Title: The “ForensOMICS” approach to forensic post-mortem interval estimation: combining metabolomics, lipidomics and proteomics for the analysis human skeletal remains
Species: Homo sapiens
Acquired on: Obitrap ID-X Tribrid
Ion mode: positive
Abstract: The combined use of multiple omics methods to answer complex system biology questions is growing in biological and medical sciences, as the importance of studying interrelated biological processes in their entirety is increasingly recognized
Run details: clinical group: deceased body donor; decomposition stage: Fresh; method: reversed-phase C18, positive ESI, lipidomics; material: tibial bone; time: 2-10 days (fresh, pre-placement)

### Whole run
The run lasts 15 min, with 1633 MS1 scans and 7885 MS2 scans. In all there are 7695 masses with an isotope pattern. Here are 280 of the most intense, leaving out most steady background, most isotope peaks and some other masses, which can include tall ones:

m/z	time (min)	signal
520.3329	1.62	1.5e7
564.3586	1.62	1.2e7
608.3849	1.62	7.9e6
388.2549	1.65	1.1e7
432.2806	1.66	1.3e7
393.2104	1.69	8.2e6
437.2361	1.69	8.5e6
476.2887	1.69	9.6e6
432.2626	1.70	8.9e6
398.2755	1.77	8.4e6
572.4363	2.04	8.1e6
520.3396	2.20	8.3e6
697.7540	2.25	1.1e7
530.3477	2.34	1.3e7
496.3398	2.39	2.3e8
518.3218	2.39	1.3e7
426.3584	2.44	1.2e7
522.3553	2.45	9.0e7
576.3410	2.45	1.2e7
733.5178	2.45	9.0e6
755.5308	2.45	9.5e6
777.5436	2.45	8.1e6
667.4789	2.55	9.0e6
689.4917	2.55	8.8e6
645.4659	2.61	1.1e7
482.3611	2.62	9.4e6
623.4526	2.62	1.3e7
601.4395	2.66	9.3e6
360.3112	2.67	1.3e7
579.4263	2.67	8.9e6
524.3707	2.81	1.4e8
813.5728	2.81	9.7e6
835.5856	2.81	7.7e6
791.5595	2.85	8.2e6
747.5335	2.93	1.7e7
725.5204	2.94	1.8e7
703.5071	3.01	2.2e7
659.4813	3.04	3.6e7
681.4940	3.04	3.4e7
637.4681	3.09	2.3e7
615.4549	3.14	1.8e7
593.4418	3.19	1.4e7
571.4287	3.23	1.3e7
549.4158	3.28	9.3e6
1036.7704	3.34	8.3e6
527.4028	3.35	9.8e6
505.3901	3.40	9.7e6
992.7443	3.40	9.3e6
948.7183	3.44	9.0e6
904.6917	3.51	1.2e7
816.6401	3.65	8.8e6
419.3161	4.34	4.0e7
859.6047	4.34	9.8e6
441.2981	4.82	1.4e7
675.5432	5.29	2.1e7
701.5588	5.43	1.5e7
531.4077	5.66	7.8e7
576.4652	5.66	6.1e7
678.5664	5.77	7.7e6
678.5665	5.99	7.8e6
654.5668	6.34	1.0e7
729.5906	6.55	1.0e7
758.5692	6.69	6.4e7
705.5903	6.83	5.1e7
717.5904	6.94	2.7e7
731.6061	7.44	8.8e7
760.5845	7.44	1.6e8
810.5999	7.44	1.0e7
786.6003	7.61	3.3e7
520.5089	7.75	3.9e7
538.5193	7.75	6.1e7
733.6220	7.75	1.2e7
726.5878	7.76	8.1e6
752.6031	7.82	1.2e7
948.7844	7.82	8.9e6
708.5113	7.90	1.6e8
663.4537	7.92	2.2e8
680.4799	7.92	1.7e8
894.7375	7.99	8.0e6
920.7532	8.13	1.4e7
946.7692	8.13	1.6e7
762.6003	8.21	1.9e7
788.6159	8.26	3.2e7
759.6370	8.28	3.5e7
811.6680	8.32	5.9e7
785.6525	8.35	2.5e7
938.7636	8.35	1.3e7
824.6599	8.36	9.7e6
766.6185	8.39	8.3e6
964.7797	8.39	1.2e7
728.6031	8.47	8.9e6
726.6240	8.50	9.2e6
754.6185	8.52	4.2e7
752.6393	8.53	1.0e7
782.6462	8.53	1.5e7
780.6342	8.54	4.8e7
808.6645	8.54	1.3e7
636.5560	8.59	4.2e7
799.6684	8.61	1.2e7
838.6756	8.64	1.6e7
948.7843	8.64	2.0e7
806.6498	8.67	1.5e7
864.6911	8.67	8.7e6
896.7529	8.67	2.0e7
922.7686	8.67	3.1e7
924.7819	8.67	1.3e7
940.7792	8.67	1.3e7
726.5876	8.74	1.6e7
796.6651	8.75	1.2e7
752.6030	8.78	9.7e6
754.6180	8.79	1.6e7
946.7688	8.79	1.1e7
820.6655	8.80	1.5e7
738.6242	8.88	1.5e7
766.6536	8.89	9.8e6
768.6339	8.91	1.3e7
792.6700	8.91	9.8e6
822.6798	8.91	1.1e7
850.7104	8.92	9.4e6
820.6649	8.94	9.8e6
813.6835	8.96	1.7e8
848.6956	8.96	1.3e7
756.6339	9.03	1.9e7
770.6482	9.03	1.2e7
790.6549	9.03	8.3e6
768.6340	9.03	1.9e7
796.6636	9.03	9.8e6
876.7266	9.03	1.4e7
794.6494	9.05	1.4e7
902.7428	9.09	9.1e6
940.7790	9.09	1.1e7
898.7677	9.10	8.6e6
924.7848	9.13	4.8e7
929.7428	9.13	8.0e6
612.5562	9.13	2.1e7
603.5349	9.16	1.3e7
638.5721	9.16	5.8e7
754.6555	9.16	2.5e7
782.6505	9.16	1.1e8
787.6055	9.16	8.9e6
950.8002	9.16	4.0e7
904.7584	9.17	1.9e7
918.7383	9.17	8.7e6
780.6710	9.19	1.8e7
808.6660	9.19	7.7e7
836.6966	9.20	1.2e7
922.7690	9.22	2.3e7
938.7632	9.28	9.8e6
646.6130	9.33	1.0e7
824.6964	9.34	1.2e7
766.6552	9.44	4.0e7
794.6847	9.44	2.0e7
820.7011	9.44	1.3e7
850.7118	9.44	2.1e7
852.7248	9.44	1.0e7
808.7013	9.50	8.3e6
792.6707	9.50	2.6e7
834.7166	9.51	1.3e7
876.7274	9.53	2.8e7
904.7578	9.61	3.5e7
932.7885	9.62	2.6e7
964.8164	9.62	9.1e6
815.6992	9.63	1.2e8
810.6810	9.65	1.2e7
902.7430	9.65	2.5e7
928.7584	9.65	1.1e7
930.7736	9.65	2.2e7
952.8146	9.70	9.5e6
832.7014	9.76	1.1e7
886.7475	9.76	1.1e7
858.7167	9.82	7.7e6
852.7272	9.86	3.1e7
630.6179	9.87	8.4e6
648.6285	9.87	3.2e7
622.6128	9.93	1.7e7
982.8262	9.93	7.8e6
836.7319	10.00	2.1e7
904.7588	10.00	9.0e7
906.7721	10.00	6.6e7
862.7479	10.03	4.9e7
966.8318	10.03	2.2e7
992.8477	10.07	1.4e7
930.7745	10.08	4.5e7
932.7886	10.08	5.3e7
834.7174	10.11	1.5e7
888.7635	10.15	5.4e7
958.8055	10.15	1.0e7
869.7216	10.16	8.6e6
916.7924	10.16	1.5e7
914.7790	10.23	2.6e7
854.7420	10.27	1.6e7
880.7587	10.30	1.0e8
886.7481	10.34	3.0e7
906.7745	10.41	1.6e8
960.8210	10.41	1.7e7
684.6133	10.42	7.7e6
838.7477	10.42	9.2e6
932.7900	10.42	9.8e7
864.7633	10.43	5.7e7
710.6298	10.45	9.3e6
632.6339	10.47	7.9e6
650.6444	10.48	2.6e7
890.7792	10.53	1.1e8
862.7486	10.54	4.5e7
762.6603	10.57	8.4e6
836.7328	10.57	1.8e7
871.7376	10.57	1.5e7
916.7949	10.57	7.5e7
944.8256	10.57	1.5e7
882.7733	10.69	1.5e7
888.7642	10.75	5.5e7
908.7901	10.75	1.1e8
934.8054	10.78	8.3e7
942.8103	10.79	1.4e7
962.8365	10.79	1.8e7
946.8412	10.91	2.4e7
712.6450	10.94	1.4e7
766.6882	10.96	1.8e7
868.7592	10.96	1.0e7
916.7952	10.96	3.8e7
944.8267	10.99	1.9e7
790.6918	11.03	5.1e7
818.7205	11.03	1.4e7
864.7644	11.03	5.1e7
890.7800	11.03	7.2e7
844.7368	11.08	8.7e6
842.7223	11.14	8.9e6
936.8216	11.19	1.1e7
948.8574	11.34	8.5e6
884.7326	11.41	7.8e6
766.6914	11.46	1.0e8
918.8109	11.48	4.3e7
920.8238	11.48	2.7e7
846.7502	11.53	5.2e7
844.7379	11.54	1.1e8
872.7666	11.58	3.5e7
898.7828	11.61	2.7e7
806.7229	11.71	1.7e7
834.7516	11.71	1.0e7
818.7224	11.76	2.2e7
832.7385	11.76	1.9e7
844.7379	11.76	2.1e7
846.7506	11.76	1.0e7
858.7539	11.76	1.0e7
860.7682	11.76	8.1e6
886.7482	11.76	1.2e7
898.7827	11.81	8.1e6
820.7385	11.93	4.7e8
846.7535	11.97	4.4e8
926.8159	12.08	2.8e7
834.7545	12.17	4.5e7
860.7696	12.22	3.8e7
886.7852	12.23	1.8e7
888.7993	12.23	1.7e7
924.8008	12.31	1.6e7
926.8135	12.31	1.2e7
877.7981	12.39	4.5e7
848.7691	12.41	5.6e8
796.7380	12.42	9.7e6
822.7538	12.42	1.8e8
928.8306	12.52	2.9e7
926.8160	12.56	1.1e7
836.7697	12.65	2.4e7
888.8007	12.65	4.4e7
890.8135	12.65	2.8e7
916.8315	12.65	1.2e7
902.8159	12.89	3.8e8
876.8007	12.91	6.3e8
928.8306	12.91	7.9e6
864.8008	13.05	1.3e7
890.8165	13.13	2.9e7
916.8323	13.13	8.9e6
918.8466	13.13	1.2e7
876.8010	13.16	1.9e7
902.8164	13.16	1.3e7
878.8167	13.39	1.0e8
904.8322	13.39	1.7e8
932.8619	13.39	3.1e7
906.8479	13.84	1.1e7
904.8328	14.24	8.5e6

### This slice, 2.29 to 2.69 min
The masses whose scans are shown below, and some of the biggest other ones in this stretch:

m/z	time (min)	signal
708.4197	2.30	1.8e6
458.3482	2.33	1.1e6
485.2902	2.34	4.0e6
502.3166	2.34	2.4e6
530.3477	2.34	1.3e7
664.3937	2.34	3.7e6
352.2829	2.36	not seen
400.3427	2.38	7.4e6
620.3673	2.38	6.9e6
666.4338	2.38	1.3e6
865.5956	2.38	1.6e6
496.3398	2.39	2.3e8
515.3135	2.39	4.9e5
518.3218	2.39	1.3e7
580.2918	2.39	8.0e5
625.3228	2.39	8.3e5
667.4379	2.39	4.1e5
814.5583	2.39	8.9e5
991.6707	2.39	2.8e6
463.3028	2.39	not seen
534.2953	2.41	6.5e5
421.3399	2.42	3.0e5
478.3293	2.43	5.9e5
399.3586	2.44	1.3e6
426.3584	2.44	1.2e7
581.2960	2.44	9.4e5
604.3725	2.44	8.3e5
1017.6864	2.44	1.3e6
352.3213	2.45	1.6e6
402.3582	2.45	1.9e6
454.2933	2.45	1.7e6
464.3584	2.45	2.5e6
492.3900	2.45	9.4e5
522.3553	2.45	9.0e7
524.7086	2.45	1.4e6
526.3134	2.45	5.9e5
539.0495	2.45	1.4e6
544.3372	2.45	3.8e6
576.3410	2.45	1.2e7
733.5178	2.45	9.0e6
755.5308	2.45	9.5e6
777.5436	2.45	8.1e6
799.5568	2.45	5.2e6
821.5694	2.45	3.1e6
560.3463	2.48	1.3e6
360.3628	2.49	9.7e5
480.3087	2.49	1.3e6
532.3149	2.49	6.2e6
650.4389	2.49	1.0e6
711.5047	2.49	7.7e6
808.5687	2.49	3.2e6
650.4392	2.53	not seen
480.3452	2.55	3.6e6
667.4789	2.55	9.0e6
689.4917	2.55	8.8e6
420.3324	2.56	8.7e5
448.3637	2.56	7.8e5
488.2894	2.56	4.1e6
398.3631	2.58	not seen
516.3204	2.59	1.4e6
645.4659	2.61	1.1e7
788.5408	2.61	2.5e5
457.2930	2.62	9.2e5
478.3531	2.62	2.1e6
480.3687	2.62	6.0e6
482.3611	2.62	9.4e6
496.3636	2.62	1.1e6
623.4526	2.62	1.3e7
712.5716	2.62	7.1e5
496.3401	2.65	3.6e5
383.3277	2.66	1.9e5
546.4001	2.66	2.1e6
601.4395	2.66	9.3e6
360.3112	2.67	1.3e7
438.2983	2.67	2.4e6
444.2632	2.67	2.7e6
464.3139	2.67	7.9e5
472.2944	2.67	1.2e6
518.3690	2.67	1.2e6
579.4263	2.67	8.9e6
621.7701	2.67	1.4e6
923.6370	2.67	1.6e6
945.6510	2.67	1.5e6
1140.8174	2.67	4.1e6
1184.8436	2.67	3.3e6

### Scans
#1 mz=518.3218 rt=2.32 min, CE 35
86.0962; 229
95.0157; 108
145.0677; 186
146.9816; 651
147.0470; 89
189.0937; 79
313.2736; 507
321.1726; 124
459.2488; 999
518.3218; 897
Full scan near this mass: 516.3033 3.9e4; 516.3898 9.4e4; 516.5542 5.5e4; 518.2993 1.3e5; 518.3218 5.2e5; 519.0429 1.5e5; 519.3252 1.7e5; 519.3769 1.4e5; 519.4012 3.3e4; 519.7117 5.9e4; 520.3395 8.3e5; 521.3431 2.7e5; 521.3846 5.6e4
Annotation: A weak lead: LPC 16:0, C24H50NO7P, [M+Na]+.
Peaks: 86.0962 = C5H12N+; 146.9816 = C2H5NaO4P+; 313.2736 = C19H37O3+; 459.2488 = C21H41NaO7P+ (C3H9N lost); 518.3218 = C24H50NNaO7P+ precursor

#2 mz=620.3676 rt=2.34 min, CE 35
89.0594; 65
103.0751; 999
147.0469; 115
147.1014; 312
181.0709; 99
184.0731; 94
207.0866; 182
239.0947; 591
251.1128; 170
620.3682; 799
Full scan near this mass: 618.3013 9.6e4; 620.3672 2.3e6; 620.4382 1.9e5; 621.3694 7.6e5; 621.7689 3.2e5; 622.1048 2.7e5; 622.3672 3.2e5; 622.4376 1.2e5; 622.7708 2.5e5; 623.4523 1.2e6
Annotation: Low-mass fragments fit 147.1014 C7H15O3+, 103.0751 C5H11O2+, 89.0594 C4H9O2+.

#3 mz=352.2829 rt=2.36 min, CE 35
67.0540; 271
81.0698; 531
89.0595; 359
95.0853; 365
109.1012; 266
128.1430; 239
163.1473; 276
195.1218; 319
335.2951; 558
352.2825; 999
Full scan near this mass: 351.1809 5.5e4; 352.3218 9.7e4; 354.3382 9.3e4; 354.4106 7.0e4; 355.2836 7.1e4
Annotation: Best ion formula, uncertain: C21H38NO3+. This scan alone may not settle the call.
Peaks: 67.0540 = C5H7+; 81.0698 = C6H9+; 95.0853 = C7H11+; 109.1012 = C8H13+; 128.1430 = C8H18N+; 163.1473 = C12H19+ (C9H19NO3 lost); 352.2825 = C21H38NO3+ precursor

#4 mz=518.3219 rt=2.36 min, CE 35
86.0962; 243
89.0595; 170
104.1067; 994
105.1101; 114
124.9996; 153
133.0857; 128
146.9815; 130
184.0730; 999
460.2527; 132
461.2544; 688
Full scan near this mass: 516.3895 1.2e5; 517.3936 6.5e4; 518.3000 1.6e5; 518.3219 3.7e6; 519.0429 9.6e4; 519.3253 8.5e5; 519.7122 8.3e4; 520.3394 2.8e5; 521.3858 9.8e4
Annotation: Best ion formula, uncertain: C24H50NNaO7P+. Likely class: Glycerophospholipids.
Peaks: 86.0962 = C5H12N+; 104.1067 = C5H14NO+; 146.9815 = C2H5NaO4P+

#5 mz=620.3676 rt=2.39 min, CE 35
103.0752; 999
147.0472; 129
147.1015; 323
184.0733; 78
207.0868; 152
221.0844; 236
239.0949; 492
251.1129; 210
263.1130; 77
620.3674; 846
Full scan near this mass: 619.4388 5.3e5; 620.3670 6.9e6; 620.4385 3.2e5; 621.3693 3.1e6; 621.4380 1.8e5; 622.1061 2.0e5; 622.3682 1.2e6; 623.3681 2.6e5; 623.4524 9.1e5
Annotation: Low-mass fragments fit 147.1015 C7H15O3+, 103.0752 C5H11O2+.

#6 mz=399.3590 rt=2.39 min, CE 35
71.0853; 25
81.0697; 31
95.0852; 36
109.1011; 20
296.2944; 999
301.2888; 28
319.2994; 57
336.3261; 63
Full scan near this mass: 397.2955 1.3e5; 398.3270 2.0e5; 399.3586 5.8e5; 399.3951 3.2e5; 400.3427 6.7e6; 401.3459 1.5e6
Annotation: Likely pendecamaine, CCCCCCCCCCCCCCCC(=O)NCCC[N+](C)(C)CC(=O)[O-] or a close isomer (C23H46N2O3, [M+H]+).
Peaks: 296.2944 = C19H38NO+ (C4H9NO2 lost); 319.2994 = C22H39O+; 336.3261 = C22H42NO+ (CH5NO2 lost)

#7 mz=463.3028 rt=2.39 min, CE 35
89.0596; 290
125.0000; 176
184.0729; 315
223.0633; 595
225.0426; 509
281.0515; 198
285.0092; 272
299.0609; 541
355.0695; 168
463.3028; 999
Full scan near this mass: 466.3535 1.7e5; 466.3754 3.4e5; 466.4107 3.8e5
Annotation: Low-mass fragments fit 89.0596 C4H9O2+. Commonly read as 89.0596 (polyethylene glycol unit), though other structures fit.

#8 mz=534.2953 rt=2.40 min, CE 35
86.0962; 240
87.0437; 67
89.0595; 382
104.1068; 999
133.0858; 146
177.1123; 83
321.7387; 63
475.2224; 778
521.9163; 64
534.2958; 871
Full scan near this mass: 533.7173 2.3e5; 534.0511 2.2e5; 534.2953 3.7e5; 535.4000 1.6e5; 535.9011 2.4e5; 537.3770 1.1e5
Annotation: Elutes with scan 1, and the two masses fit one molecule, C24H50NO7P, as [M+Na]+ there and [M+K]+ here. A weak lead: LPC 16:0, C24H50NO7P, [M+K]+. This ion alone may not settle the call. The spectrum may be mixed.
Peaks: 86.0962 = C5H12N+; 87.0437 = C4H7O2+; 104.1068 = C5H14NO+; 475.2224 = C21H41KO7P+ (C3H9N lost); 534.2958 = C24H50KNO7P+ precursor

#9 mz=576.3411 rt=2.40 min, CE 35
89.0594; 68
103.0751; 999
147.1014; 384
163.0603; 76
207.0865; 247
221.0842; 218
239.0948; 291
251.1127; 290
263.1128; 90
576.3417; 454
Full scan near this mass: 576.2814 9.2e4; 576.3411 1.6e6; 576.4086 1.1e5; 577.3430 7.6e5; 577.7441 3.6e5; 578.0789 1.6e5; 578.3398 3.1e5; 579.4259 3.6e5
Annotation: Low-mass fragments fit 147.1014 C7H15O3+, 103.0751 C5H11O2+, 89.0594 C4H9O2+.

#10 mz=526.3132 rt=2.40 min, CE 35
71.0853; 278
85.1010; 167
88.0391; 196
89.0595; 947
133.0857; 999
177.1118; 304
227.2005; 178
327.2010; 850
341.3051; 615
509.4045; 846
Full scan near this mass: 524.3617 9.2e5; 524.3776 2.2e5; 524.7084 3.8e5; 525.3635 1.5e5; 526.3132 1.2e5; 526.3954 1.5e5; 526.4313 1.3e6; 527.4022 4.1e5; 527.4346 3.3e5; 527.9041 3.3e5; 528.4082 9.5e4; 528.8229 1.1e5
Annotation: A weak lead: LPS 18:0, C24H48NO9P, [M+H]+. The spectrum may be mixed.
Peaks: 71.0853 = C5H11+; 85.1010 = C6H13+; 88.0391 = C3H6NO2+; 89.0595 = C4H9O2+; 133.0857 = C6H13O3+; 177.1118 = C8H17O4+; 227.2005 = C14H27O2+; 341.3051 = C21H41O3+ (C3H8NO6P lost)

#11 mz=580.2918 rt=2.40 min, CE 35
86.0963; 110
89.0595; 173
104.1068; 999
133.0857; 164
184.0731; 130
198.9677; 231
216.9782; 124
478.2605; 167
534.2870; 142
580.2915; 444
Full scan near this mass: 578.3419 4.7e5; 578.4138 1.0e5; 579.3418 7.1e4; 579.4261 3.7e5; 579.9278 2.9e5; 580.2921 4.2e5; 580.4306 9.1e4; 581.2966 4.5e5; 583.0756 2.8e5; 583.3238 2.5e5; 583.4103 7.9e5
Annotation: Mass differences fit CH2O2 to 534.2870. Low-mass fragments fit 133.0857 C6H13O3+, 104.1068 C5H14NO+, 89.0595 C4H9O2+, 86.0963 C5H12N+. Commonly read as 133.0857 (polyethylene glycol unit), 104.1068 (choline), 89.0595 (polyethylene glycol unit), though other structures fit.

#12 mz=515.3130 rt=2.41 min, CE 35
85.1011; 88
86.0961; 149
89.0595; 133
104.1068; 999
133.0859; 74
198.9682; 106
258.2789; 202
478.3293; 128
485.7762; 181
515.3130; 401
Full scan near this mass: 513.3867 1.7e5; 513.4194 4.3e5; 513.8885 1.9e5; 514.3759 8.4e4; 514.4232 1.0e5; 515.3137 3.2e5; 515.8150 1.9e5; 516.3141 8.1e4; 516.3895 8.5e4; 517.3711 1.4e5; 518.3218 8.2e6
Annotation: Low-mass fragments fit 133.0859 C6H13O3+, 104.1068 C5H14NO+, 89.0595 C4H9O2+, 86.0961 C5H12N+, 85.1011 C6H13+. Commonly read as 104.1068 (choline), though other structures fit.

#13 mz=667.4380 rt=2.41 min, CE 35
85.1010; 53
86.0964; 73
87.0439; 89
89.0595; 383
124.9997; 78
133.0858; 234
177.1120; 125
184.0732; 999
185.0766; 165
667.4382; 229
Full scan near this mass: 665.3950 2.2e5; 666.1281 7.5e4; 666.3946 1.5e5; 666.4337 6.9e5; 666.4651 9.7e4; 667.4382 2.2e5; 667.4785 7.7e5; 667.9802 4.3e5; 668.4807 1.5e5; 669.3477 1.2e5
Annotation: A weak lead: PC 25:1;O2, C33H64NO10P, [M+H]+. The selected precursor is its M+1 isotope peak. The spectrum may be mixed.

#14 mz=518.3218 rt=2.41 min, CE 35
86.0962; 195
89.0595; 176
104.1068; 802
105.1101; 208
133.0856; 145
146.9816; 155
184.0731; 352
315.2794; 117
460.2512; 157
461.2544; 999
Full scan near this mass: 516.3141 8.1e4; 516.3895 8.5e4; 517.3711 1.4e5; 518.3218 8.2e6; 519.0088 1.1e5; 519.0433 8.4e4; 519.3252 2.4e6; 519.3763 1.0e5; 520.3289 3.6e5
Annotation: The ion is C24H50NNaO7P+.
Peaks: 86.0962 = C5H12N+; 104.1068 = C5H14NO+; 146.9816 = C2H5NaO4P+

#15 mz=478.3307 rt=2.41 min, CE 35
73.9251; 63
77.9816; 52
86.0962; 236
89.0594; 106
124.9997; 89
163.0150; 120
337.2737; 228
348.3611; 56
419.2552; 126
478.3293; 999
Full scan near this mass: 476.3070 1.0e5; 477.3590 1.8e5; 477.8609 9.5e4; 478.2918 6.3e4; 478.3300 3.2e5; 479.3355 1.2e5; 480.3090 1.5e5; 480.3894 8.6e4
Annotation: The ion is C24H49NO6P+.
Peaks: 86.0962 = C5H12N+; 124.9997 = C2H6O4P+; 163.0150 = C5H8O4P+; 337.2737 = C21H37O3+; 419.2552 = C21H40O6P+ (C3H9N lost); 478.3293 = C24H49NO6P+ precursor

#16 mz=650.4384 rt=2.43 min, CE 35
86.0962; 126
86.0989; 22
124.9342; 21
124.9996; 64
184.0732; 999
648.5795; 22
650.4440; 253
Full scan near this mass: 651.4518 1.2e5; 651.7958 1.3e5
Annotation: A weak lead: PC 25:1;O, C33H65NO9P, [M]+.
Peaks: 86.0962 = C5H12N+; 124.9996 = C2H6O4P+; 184.0732 = C5H15NO4P+; 650.4440 = C33H65NO9P+ precursor

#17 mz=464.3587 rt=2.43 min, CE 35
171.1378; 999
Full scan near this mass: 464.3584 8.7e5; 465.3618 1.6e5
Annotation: Tentatively Tetraethylene glycol di(2-ethylhexanoate), CCCCC(CC)C(=O)OCCOCCOCCOCCOC(=O)C(CC)CCCC (C24H46O7, [M+NH4]+). Likely class: Fatty Acyls.
Peaks: 171.1378 = C10H19O2+
Candidates for C24H46O7 [M+NH4]+, with the chance of each: 0.65 Tetraethylene glycol di(2-ethylhexanoate), CCCCC(CC)C(=O)OCCOCCOCCOCCOC(=O)C(CC)CCCC; 0.04 CCCCCCCC(=O)OCCOCCOCCOCCOC(=O)C(CC)CCCC; 0.03 CC(C)CCCCC(=O)OCCOCCOCCOCCOC(=O)CCCCC(C)C; 0.28 other

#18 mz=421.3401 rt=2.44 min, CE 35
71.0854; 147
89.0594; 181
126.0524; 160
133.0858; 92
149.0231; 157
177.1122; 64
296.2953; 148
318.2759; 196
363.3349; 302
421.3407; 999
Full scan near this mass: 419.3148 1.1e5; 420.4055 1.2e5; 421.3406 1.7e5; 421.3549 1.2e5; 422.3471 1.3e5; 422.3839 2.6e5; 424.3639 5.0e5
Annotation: Elutes with scan 6, and the two masses fit one molecule, C23H46N2O3, as [M+H]+ there and [M+Na]+ here. Going by this scan only: Low-mass fragments fit 133.0858 C6H13O3+, 89.0594 C4H9O2+, 71.0854 C5H11+. Commonly read as 133.0858 (polyethylene glycol unit), 89.0594 (polyethylene glycol unit), though other structures fit.

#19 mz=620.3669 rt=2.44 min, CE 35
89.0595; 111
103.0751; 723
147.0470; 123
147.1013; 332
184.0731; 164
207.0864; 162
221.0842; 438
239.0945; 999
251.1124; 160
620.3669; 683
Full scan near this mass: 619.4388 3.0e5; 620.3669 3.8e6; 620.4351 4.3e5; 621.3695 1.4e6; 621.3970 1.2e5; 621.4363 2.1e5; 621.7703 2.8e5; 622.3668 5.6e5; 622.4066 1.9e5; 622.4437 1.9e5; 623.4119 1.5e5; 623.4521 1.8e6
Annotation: Low-mass fragments fit 147.1013 C7H15O3+, 103.0751 C5H11O2+, 89.0595 C4H9O2+.

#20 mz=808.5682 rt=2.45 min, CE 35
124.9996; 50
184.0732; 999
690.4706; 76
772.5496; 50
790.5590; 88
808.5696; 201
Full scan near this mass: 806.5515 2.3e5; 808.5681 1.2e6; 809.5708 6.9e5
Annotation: Likely formula C42H82NO11P ([M+H]+, ion C42H83NO11P+).
Peaks: 124.9996 = C2H6O4P+; 184.0732 = C5H15NO4P+; 690.4706 = C36H69NO9P+ (C6H14O2 lost); 772.5496 = C42H79NO9P+ (2 H2O lost); 790.5590 = C42H81NO10P+ (H2O lost); 808.5696 = C42H83NO11P+ precursor
Candidates for C42H82NO11P [M+H]+, with the chance of each: 0.44 CCCCCCCCCCCCCCCC(=O)OCC(COP(=O)([O-])OCC[N+](C)(C)C)OC(=O)CCCCCCCC1OOC(CCCCCCCC)O1; 0.56 other

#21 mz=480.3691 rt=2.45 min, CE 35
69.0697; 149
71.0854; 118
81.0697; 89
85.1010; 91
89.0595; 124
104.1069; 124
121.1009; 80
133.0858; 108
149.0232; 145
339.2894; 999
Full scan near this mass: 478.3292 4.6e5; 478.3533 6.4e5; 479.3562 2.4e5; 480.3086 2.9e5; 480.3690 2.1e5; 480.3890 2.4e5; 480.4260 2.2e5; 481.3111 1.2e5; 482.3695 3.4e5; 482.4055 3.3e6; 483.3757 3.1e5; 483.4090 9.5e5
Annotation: Best ion formula, uncertain: C28H50NO5+. This scan alone may not settle the call. The spectrum may be mixed.
Peaks: 69.0697 = C5H9+; 71.0854 = C5H11+; 81.0697 = C6H9+; 85.1010 = C6H13+; 104.1069 = C5H14NO+; 121.1009 = C9H13+; 149.0232 = C8H5O3+; 339.2894 = C21H39O3+ (C7H11NO2 lost)

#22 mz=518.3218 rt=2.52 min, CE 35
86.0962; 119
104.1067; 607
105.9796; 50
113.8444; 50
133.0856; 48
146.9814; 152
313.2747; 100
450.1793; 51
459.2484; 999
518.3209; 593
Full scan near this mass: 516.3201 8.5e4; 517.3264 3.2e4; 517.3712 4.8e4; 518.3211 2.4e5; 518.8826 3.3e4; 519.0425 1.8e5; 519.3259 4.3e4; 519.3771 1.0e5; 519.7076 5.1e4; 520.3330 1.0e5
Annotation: C24H50NO7P, seen as [M+Na]+: LPC 16:0.
Peaks: 86.0962 = C5H12N+; 104.1067 = C5H14NO+; 146.9814 = C2H5NaO4P+; 313.2747 = C22H35N+•; 459.2484 = C21H41NaO7P+ (C3H9N lost); 518.3209 = C24H50NNaO7P+ precursor

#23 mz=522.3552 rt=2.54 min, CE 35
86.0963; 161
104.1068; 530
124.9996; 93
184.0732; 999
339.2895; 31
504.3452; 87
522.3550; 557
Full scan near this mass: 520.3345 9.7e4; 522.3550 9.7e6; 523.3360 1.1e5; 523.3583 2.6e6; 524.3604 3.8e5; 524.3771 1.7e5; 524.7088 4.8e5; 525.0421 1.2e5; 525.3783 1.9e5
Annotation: lysophosphatidylcholine; LPC 18:1; C26H52NO7P; [M+H]+.
Peaks: 86.0963 = C5H12N+; 104.1068 = C5H14NO+; 124.9996 = C2H6O4P+; 184.0732 = C5H15NO4P+; 504.3452 = C26H51NO6P+ (H2O lost); 522.3550 = C26H53NO7P+ precursor

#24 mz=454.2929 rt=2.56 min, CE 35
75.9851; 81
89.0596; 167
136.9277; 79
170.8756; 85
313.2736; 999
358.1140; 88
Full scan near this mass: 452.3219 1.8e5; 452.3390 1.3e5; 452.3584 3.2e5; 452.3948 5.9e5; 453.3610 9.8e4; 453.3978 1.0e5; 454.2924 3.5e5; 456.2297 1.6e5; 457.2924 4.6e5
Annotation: Level 3: LPE 16:0 | C21H44NO7P | [M+H]+.
Peaks: 89.0596 = C4H9O2+; 313.2736 = C19H37O3+ (C2H8NO4P lost)

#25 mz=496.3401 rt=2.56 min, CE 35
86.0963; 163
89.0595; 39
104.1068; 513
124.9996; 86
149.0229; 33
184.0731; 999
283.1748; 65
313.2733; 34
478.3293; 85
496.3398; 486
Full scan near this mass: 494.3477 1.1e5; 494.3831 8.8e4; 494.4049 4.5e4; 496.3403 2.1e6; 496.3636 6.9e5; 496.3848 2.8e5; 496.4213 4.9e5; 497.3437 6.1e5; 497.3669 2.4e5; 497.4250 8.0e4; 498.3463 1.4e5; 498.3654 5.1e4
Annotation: Elutes with scan 22, and the two masses fit one molecule, C24H50NO7P, as [M+Na]+ there and [M+H]+ here. lysophosphatidylcholine; LPC 16:0; C24H50NO7P; [M+H]+. Branching and the place of the chain on the backbone are not determined.
Peaks: 86.0963 = C5H12N+; 104.1068 = C5H14NO+; 124.9996 = C2H6O4P+; 184.0731 = C5H15NO4P+; 478.3293 = C24H49NO6P+ (H2O lost); 496.3398 = C24H51NO7P+ precursor

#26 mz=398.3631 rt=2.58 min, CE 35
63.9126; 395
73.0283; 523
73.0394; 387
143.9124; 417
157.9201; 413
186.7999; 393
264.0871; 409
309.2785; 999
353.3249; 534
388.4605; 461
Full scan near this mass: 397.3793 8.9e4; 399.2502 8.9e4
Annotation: Best ion formula, uncertain: C24H48NO3+. Some main peaks are unassigned, so the spectrum may be mixed.

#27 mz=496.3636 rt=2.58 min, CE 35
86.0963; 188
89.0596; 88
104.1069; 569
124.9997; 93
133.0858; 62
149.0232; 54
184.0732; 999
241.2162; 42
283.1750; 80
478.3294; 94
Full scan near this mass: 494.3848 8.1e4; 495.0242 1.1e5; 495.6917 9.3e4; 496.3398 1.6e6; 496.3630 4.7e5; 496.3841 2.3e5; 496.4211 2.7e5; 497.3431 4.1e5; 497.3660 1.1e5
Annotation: Low-mass fragments fit 133.0858 C6H13O3+, 104.1069 C5H14NO+, 89.0596 C4H9O2+, 86.0963 C5H12N+. Commonly read as 104.1069 (choline), though other structures fit. The spectrum may be mixed.

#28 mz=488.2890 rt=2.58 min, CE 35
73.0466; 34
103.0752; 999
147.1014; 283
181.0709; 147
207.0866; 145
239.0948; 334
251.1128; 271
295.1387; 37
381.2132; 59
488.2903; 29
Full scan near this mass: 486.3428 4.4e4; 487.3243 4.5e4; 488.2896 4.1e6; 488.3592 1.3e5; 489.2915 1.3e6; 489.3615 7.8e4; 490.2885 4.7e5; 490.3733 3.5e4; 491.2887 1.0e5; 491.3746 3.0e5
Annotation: Low-mass fragments fit 147.1014 C7H15O3+, 103.0752 C5H11O2+.

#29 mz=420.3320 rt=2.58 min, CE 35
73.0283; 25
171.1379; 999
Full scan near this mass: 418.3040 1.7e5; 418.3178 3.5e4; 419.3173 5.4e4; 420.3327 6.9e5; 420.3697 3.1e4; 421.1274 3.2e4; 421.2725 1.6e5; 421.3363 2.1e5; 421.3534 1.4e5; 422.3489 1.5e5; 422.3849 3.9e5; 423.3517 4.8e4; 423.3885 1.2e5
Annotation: Likely Triethylene glycol bis(2-ethylhexanoate), CCCCC(CC)C(=O)OCCOCCOCCOC(=O)C(CC)CCCC (C22H42O6, [M+NH4]+). This scan alone may not settle the call.
Peaks: 171.1379 = C10H19O2+ from *CCOC(=O)C(CC)CCCC
Candidates for C22H42O6 [M+NH4]+, with the chance of each: 0.72 Triethylene glycol bis(2-ethylhexanoate), CCCCC(CC)C(=O)OCCOCCOCCOC(=O)C(CC)CCCC; 0.28 other

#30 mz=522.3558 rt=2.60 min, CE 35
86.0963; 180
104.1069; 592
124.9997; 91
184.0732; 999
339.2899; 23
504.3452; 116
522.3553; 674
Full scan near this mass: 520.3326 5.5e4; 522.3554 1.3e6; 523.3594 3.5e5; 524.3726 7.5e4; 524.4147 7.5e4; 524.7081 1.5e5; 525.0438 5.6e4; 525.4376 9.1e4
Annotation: lysophosphatidylcholine; LPC 18:1; C26H52NO7P; [M+H]+.
Peaks: 86.0963 = C5H12N+; 104.1069 = C5H14NO+; 124.9997 = C2H6O4P+; 184.0732 = C5H15NO4P+; 504.3452 = C26H51NO6P+ (H2O lost); 522.3553 = C26H53NO7P+ precursor

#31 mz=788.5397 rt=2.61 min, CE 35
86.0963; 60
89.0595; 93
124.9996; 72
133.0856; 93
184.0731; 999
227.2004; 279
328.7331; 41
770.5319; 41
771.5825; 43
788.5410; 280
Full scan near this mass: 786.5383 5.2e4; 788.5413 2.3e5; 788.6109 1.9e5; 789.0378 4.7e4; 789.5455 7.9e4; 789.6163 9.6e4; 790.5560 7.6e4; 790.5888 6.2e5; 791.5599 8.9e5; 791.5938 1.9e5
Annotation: Likely the lipid PS 36:2 (C42H78NO10P, [M+H]+). This scan alone may not settle the call. The spectrum may be mixed.
Peaks: 86.0963 = C5H12N+; 124.9996 = C2H6O4P+; 184.0731 = C5H15NO4P+; 227.2004 = C14H27O2+; 770.5319 = C42H77NO9P+ (H2O lost); 788.5410 = C42H79NO10P+ precursor

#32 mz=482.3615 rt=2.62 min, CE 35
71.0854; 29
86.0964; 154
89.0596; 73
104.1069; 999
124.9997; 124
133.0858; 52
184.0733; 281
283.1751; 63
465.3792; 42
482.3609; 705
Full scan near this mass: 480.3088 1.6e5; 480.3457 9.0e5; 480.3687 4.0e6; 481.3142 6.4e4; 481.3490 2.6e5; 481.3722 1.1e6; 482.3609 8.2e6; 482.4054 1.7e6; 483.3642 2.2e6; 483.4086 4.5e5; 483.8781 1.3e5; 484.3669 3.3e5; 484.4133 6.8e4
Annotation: A weak lead: LPC O-16:0, C24H52NO6P, [M+H]+.
Peaks: 86.0964 = C5H12N+; 104.1069 = C5H14NO+; 124.9997 = C2H6O4P+; 184.0733 = C5H15NO4P+; 482.3609 = C24H53NO6P+ precursor

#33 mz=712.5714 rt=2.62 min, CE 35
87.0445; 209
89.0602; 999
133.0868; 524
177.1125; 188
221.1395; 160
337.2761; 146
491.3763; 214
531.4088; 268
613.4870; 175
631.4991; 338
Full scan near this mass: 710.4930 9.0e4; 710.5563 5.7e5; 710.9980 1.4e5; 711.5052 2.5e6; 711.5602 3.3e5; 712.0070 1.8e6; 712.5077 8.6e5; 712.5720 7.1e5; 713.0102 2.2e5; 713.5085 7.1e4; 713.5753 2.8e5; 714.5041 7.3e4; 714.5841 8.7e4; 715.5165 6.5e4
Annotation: Low-mass fragments fit 89.0602 C4H9O2+, 87.0445 C4H7O2+. Commonly read as 89.0602 (polyethylene glycol unit), though other structures fit. The spectrum may be mixed.

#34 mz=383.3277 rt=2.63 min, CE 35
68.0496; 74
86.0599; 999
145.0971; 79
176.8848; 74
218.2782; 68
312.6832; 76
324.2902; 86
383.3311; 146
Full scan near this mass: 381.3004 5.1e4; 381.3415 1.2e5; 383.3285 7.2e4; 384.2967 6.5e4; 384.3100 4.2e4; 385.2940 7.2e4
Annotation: Tentative formulas, best first: C22H43N2O3+, score 0.48. Low-mass fragments fit 145.0971 C6H13N2O2+, 86.0599 C4H8NO+, 68.0496 C4H6N+.

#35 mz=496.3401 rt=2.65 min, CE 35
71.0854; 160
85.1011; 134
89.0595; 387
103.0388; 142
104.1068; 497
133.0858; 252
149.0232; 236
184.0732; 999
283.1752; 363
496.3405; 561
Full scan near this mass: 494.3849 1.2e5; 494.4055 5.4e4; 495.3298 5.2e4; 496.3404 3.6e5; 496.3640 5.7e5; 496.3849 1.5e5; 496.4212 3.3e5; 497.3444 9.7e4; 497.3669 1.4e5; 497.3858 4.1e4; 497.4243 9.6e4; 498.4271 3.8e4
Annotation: The ion is C24H51NO7P+.
Peaks: 71.0854 = C5H11+; 85.1011 = C6H13+; 103.0388 = C4H7O3+; 104.1068 = C5H14NO+; 149.0232 = C8H5O3+; 184.0732 = C5H15NO4P+; 496.3405 = C24H51NO7P+ precursor

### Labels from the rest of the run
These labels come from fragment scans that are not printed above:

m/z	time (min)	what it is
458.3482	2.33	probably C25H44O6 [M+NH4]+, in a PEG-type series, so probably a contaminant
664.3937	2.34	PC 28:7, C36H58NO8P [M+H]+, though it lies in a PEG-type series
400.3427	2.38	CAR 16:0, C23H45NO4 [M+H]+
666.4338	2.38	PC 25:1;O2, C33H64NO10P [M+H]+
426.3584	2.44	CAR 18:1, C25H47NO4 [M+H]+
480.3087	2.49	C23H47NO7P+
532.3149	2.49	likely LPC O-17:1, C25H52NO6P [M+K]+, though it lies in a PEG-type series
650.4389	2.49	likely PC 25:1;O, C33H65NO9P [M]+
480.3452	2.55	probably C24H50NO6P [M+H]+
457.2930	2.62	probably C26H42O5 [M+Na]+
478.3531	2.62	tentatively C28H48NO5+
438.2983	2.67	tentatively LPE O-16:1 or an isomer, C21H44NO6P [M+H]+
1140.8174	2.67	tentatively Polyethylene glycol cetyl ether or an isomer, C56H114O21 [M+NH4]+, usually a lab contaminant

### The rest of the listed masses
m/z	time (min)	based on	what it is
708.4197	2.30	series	likely an ethoxylated polymer, in a series with steps of C2H4O
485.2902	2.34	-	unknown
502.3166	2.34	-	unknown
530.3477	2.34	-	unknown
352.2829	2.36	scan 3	tentatively C21H38NO3+ (not in the survey scan, so doubtful)
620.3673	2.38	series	likely an ethoxylated polymer, in a series with steps of C2H4O
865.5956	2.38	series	likely an ethoxylated polymer, in a series with steps of C2H4O
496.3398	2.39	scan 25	LPC 16:0, C24H50NO7P [M+H]+
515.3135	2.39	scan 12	unknown
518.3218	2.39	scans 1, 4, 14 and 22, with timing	probably [M+Na]+ of the molecule that gives 496.3398 (LPC 16:0)
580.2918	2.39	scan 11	unknown
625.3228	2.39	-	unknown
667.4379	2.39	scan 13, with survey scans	probably an isotope peak of 666.4338
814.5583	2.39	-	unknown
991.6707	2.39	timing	probably [2M+H]+ of the molecule that gives 496.3398 (LPC 16:0)
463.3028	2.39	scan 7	unknown
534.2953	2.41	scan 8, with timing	probably [M+K]+ of the molecule that gives 496.3398 (LPC 16:0)
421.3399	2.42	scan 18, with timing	probably [M+Na]+ of the molecule that gives 399.3586 (likely pendecamaine or an isomer), usually a lab contaminant
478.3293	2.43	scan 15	C24H49NO6P+
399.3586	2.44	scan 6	likely pendecamaine or an isomer, C23H46N2O3 [M+H]+, usually a lab contaminant
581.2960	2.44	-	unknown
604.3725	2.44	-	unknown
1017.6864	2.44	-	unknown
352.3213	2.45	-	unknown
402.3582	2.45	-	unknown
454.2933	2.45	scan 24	LPE 16:0, C21H44NO7P [M+H]+
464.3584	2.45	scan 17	tentatively Tetraethylene glycol di(2-ethylhexanoate), C24H46O7 [M+NH4]+, usually a lab contaminant
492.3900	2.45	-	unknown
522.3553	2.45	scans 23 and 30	LPC 18:1, C26H52NO7P [M+H]+
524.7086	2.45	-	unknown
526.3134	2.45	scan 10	tentatively LPS 18:0, C24H48NO9P [M+H]+ (the spectrum may be mixed)
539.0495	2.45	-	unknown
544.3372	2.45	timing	probably [M+Na]+ of the molecule that gives 522.3553 (LPC 18:1)
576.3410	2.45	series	likely an ethoxylated polymer, in a series with steps of C2H4O
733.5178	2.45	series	likely an ethoxylated polymer, in a series with steps of C2H4O
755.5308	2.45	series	likely an ethoxylated polymer, in a series with steps of C2H4O
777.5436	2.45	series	likely an ethoxylated polymer, in a series with steps of C2H4O
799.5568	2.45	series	likely an ethoxylated polymer, in a series with steps of C2H4O
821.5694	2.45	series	likely an ethoxylated polymer, in a series with steps of C2H4O
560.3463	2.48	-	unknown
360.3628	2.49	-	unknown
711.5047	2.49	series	likely an ethoxylated polymer, in a series with steps of C2H4O
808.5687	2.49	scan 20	probably C42H82NO11P [M+H]+
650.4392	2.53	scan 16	tentatively PC 25:1;O, C33H65NO9P [M]+ (not in the survey scan, so doubtful)
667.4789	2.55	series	likely an ethoxylated polymer, in a series with steps of C2H4O
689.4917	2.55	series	likely an ethoxylated polymer, in a series with steps of C2H4O
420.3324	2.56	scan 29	likely Triethylene glycol bis(2-ethylhexanoate), C22H42O6 [M+NH4]+, usually a lab contaminant
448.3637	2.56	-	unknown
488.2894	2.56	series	likely an ethoxylated polymer, in a series with steps of C2H4O
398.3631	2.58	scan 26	tentatively C24H48NO3+ (the spectrum may be mixed) (not in the survey scan, so doubtful)
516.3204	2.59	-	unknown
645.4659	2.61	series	likely an ethoxylated polymer, in a series with steps of C2H4O
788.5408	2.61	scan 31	likely PS 36:2, C42H78NO10P [M+H]+ (the spectrum may be mixed)
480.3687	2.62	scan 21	tentatively C28H50NO5+ (the spectrum may be mixed)
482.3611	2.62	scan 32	tentatively LPC O-16:0, C24H52NO6P [M+H]+
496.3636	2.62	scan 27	unknown
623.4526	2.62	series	likely an ethoxylated polymer, in a series with steps of C2H4O
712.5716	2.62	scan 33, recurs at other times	unknown (perhaps background, or a peak's tail)
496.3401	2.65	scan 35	C24H51NO7P+
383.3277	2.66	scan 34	unknown
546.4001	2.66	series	likely an ethoxylated polymer, in a series with steps of C2H4O
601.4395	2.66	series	likely an ethoxylated polymer, in a series with steps of C2H4O
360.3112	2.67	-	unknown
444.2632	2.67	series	likely an ethoxylated polymer, in a series with steps of C2H4O
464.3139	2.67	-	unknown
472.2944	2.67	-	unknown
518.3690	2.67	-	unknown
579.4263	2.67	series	likely an ethoxylated polymer, in a series with steps of C2H4O
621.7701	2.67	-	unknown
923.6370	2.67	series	likely an ethoxylated polymer, in a series with steps of C2H4O
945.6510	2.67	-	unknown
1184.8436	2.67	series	likely an ethoxylated polymer, in a series with steps of C2H4O

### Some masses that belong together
- At 2.39 min, 4 masses probably come from one molecule, LPC 16:0 (C24H50NO7P): 496.3398 [M+H]+, 518.3218 [M+Na]+, 534.2953 [M+K]+ and 991.6707 [2M+H]+.
- At 2.44 min, 2 masses probably come from one molecule, likely pendecamaine or an isomer (C23H46N2O3), usually a lab contaminant: 399.3586 [M+H]+ and 421.3399 [M+Na]+.
- At 2.45 min, 2 masses probably come from one molecule, LPC 18:1 (C26H52NO7P): 522.3553 [M+H]+ and 544.3372 [M+Na]+.